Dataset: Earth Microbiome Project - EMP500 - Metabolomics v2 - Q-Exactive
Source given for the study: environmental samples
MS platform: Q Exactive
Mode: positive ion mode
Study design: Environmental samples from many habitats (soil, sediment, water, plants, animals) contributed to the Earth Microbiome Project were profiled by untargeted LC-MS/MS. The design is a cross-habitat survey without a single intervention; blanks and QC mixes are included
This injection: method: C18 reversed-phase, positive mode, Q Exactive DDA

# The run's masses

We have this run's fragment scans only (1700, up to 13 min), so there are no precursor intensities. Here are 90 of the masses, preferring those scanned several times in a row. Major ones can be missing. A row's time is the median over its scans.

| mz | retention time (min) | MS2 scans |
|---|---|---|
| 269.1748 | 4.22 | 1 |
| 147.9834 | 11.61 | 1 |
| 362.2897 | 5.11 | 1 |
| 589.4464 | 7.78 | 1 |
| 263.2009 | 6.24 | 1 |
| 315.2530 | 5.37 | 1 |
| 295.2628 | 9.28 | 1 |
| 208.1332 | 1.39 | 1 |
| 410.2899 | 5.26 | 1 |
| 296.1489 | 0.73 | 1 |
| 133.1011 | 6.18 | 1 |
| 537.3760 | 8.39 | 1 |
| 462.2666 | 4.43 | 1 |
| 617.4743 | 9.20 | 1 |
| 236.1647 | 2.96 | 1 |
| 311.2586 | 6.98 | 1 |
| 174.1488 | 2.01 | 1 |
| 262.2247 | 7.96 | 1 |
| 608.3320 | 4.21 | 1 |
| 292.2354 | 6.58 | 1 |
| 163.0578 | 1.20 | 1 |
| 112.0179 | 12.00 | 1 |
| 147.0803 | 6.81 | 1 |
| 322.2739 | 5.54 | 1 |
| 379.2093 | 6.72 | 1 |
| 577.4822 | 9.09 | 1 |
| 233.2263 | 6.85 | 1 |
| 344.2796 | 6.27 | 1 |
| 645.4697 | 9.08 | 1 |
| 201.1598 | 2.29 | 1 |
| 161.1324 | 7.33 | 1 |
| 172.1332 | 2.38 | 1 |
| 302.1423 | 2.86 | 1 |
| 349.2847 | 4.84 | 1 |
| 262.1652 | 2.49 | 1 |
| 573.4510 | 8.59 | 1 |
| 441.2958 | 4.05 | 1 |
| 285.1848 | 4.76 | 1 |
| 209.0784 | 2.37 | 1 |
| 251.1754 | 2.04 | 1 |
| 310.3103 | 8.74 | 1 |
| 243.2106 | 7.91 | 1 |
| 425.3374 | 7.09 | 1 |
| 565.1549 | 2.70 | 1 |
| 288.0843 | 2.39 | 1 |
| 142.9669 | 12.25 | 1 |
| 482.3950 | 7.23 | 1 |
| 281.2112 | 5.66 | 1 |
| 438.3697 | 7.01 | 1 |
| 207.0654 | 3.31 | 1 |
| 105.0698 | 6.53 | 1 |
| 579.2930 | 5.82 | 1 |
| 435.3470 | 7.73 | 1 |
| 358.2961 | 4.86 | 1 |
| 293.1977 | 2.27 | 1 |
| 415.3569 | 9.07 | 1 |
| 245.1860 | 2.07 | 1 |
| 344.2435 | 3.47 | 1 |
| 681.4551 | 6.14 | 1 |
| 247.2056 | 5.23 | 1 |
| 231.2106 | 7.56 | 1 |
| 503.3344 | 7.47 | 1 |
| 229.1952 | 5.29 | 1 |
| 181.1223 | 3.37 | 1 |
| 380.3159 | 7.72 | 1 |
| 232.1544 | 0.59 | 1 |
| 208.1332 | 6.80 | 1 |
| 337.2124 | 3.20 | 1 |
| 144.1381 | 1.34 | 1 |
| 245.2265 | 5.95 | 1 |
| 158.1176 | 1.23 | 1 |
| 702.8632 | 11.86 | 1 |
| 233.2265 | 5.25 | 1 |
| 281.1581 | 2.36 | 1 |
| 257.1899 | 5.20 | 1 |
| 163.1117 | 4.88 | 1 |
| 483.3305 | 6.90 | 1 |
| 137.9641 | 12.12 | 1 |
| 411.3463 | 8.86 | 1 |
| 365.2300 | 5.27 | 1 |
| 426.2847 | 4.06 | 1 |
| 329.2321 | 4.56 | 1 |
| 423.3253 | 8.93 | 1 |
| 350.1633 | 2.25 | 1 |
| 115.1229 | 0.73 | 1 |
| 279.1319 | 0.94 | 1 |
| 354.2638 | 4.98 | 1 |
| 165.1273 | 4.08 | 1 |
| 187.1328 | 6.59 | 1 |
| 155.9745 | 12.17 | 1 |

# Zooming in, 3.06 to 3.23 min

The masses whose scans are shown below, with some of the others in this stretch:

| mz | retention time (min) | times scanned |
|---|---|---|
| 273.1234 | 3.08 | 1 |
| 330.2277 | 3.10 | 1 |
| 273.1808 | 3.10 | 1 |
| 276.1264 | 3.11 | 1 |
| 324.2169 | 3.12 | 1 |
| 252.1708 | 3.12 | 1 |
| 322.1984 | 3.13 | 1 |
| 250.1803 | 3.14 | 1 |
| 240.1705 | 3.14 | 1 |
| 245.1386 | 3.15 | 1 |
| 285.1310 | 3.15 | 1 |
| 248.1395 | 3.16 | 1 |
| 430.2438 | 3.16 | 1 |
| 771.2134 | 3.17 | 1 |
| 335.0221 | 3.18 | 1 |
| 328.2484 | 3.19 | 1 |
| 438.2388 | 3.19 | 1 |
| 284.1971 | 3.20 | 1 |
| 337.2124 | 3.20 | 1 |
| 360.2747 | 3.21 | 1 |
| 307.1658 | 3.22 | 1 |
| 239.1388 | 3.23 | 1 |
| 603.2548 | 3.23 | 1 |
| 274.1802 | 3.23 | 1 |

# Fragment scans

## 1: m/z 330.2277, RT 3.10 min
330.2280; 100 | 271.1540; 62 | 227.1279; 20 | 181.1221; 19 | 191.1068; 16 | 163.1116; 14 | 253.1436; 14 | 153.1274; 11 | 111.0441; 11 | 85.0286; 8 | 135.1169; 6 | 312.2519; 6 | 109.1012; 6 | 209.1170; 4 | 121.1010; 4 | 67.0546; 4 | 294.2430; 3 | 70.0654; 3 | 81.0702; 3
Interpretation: Assigned ions: 271.1540 C14H23O5+, 253.1436 C14H21O4+, 227.1279 C12H19O4+, 181.1221 C11H17O2+, 163.1116 C11H15O+, 153.1274 C10H17O+. C17H32NO5+; most likely C17H32NO5 as [M]+. No structure assigned. (p = 0.88)

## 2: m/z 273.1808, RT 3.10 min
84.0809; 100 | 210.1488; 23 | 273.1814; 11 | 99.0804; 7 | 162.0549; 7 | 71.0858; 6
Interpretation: Fragments: 210.1488 C12H20NO2+, 99.0804 C6H11O+, 84.0809 C5H10N+. C13H25N2O4+; most likely C13H24N2O4 as [M+H]+. No structure assigned. (p = 0.96). Likely class: Carboxylic acids and derivatives.
Possible structures for C13H24N2O4 [M+H]+ (probability): CCCCCC(=O)C(=O)NC(CCCCN)C(=O)O (in silico), p=0.15 | not listed, p=0.85

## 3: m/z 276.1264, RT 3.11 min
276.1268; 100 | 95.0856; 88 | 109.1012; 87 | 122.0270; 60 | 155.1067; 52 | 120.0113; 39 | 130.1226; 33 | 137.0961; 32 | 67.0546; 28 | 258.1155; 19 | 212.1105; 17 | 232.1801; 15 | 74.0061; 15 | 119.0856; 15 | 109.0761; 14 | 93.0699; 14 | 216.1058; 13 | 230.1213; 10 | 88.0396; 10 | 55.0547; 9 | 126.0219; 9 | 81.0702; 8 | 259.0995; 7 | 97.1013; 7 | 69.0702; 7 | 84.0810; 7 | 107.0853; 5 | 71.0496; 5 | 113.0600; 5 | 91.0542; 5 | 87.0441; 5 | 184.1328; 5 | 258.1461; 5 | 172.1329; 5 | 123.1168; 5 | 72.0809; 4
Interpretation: The ion is C12H22NO4S+. (p = 0.99) Likely class: Carboxylic acids and derivatives.

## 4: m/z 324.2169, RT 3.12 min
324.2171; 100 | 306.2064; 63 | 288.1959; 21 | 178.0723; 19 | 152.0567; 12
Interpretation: Peaks explained: 306.2064 C18H28NO3+, 288.1959 C18H26NO2+. C18H30NO4+; most likely C18H29NO4 as [M+H]+. No structure assigned. (p = 0.95)

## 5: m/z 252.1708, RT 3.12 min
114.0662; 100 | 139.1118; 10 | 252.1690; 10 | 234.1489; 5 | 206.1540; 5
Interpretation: Formula candidates: C13H22N3O2+, score 0.73. If right, neutral C13H21N3O2, [M+H]+. Under C13H22N3O2+: assigned ions: 139.1118 C9H15O+, 114.0662 C4H8N3O+.

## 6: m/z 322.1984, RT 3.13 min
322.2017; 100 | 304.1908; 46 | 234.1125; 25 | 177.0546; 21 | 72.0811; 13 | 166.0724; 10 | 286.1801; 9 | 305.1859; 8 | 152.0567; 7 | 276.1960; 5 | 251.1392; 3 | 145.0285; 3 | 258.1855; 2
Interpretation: Assigned ions: 304.1908 C18H26NO3+, 234.1125 C13H16NO3+, 177.0546 C10H9O3+. Ion formula probably C18H28NO4+. (p = 0.79)

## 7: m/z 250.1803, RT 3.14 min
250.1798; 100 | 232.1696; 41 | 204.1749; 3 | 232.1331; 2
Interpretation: C15H24NO2+; most likely C15H23NO2 as [M+H]+. No structure assigned. (p = 0.74)

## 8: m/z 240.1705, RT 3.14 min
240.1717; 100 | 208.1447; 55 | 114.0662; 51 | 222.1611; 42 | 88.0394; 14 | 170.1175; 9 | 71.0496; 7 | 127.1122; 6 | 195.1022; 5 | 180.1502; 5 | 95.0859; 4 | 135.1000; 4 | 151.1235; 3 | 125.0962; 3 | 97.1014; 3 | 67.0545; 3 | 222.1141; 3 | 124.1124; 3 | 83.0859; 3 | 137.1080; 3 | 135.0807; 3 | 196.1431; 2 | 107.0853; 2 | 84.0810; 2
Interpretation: Neutral losses: H2O to 222.1611, CH4O to 208.1447. Assigned ions: 208.1447 C11H18N3O+, 114.0662 C4H8N3O+. C12H22N3O2+; most likely C12H21N3O2 as [M+H]+. No structure assigned. (p = 0.82)

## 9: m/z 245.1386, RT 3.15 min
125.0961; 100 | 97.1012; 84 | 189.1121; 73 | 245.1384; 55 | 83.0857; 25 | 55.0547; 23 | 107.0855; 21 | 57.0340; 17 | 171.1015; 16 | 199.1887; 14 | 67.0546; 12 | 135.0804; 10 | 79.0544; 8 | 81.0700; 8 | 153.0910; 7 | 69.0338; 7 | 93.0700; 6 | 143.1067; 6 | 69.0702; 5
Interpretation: Peaks explained: 189.1121 C9H17O4+, 125.0961 C8H13O+, 107.0855 C8H11+, 97.1012 C7H13+, 83.0857 C6H11+, 55.0547 C4H7+. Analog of Diethyl 2-methyl-3-oxosuccinate (CCOC(=O)C(=O)C(C)C(=O)OCC); mass difference +42.0470, +C3H6. 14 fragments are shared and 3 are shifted. Formula C12H20O5, [M+H]+. The link is tentative.

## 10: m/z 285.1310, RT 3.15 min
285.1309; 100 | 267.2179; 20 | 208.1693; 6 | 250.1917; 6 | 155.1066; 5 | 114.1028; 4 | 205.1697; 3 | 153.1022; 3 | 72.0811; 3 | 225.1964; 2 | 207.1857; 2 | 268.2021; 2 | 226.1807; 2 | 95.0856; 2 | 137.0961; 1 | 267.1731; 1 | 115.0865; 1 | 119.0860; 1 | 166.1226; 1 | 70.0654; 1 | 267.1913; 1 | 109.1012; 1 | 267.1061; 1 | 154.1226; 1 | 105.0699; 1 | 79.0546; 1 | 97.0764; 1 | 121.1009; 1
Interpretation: Ion formula probably C12H22NaO6+. Another ion of the same compound would help confirm this.

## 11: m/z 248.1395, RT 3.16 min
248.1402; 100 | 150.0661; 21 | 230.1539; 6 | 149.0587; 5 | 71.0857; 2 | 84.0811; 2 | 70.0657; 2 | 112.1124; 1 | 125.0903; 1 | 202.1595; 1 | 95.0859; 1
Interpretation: Assigned ions: 150.0661 C7H8N3O+, 84.0811 C5H10N+, 71.0857 C5H11+, 70.0657 C4H8N+. Tentatively 3,N4-4-Oxo-(2E)-nonenal-cytosine, CCCCCC(=O)Cc1cnc2cc[nH]c(=O)n12 (C13H17N3O2, [M+H]+). (p = 0.50).
Possible structures for C13H17N3O2 [M+H]+ (probability): 3,N4-4-Oxo-(2E)-nonenal-cytosine, CCCCCC(=O)Cc1cnc2cc[nH]c(=O)n12, p=0.50 | 2-ethyl-N-(2-oxo-1,3-dihydrobenzimidazol-5-yl)butanamide, CCC(CC)C(=O)Nc1ccc2[nH]c(=O)[nH]c2c1, p=0.09 | N-(2-oxo-1,3-dihydrobenzimidazol-5-yl)hexanamide, CCCCCC(=O)Nc1ccc2[nH]c(=O)[nH]c2c1, p=0.07 | not listed, p=0.34

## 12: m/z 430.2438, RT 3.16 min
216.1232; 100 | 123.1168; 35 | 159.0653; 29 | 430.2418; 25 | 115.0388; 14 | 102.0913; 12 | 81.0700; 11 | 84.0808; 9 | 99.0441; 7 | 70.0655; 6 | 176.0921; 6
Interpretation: Assigned ions: 216.1232 C10H18NO4+, 159.0653 C7H11O4+, 123.1168 C9H15+. [M+H]+ of C21H35NO8, probably COC(=O)CCC(=O)OCCN1C(C)(C)CC(OC(=O)CCC(=O)OC)CC1(C)C. (p = 0.77). Likely class: Carboxylic acids and derivatives.
Possible structures for C21H35NO8 [M+H]+ (probability): COC(=O)CCC(=O)OCCN1C(C)(C)CC(OC(=O)CCC(=O)OC)CC1(C)C, p=0.77 | not listed, p=0.23

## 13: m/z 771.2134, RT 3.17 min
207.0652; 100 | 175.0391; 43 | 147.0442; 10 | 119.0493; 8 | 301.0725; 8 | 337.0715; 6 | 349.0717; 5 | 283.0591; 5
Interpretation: Fragments: 207.0652 C11H11O4+, 175.0391 C10H7O3+, 147.0442 C9H7O2+. The ion is C37H39O18+. (p = 0.99)

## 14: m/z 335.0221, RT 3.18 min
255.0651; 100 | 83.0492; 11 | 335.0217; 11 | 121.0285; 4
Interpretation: Neutral losses: SO3 to 255.0651. Assigned ions: 255.0651 C15H11O4+, 121.0285 C7H5O2+. Ion formula probably C15H11O7S+. (p = 0.70)

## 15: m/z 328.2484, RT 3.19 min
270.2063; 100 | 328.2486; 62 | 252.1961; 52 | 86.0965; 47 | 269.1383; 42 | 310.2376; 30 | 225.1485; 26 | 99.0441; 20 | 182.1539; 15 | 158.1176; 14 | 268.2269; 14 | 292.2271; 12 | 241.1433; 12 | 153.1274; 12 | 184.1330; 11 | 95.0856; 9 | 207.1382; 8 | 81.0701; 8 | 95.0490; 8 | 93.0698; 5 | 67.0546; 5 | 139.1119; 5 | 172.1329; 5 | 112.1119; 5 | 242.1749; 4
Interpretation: The ion is C18H34NO4+. (p = 0.99)

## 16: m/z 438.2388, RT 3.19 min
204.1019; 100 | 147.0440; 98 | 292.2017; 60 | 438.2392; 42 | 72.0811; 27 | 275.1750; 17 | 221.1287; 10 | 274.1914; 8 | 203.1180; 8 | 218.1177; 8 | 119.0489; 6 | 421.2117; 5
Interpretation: Fragments: 204.1019 C12H14NO2+, 147.0440 C9H7O2+. Tentative: Dicoumaroyl Spermidine (C25H31N3O4, [M+H]+), O=C(C=Cc1ccc(O)cc1)NCCCCNCCCNC(=O)C=Cc1ccc(O)cc1, or a close isomer. (Benzenoids / Benzene and substituted derivatives)

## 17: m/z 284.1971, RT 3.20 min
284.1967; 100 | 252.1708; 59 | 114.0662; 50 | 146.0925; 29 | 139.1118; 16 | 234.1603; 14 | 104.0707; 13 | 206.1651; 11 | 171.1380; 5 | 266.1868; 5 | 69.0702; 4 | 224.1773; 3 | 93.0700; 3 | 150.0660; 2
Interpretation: Fragments: 252.1708 C13H22N3O2+, 234.1603 C13H20N3O+, 146.0925 C5H12N3O2+, 139.1118 C9H15O+, 114.0662 C4H8N3O+, 104.0707 C4H10NO2+. C14H26N3O3+; most likely C14H25N3O3 as [M+H]+. No structure assigned. (p = 0.94)

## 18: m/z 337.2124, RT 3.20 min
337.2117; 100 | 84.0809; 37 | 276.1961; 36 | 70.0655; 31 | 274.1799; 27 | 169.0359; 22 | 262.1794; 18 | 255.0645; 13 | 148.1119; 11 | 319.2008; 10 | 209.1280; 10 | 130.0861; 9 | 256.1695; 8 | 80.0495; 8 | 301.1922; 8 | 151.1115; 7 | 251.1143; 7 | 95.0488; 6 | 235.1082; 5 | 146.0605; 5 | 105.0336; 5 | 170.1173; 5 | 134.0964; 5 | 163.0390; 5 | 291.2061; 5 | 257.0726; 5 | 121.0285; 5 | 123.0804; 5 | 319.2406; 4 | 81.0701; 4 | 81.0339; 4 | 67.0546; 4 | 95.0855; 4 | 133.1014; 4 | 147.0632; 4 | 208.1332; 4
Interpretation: Assigned ions: 276.1961 C17H26NO2+, 84.0809 C5H10N+, 70.0655 C4H8N+. Ion formula probably C18H29N2O4+. (p = 0.80)

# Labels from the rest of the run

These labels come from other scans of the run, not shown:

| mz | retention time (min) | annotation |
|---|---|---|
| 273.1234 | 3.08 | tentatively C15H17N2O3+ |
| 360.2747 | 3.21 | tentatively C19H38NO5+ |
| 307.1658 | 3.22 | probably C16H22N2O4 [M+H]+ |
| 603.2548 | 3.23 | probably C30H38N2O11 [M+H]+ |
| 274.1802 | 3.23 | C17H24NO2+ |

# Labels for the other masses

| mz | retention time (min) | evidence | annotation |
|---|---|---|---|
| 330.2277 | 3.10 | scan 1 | probably C17H32NO5 [M]+ |
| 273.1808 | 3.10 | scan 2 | probably C13H24N2O4 [M+H]+ |
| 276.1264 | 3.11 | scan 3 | C12H22NO4S+ |
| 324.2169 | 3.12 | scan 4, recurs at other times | probably C18H29NO4 [M+H]+ (perhaps background, or a peak's tail) |
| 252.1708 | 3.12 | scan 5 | unlabelled |
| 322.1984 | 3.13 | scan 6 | tentatively C18H28NO4+ |
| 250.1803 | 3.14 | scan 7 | probably C15H23NO2 [M+H]+ |
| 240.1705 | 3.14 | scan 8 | probably C12H21N3O2 [M+H]+ |
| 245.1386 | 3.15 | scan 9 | probably C12H20O5 [M+H]+ |
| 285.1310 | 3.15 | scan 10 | tentatively C12H22NaO6+ |
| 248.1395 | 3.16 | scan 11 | tentatively 3,N4-4-Oxo-(2E)-nonenal-cytosine, C13H17N3O2 [M+H]+ |
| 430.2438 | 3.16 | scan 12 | likely COC(=O)CCC(=O)OCCN1C(C)(C)CC(OC(=O)CCC(=O)OC)CC1(C)C, C21H35NO8 [M+H]+, usually a lab contaminant |
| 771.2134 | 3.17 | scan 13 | C37H39O18+ |
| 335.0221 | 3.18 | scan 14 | tentatively C15H11O7S+ |
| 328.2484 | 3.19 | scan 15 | C18H34NO4+ |
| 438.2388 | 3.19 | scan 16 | tentatively Dicoumaroyl Spermidine or an isomer, C25H31N3O4 [M+H]+ |
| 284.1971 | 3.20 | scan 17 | probably C14H25N3O3 [M+H]+ |
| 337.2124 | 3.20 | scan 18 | tentatively C18H29N2O4+ |
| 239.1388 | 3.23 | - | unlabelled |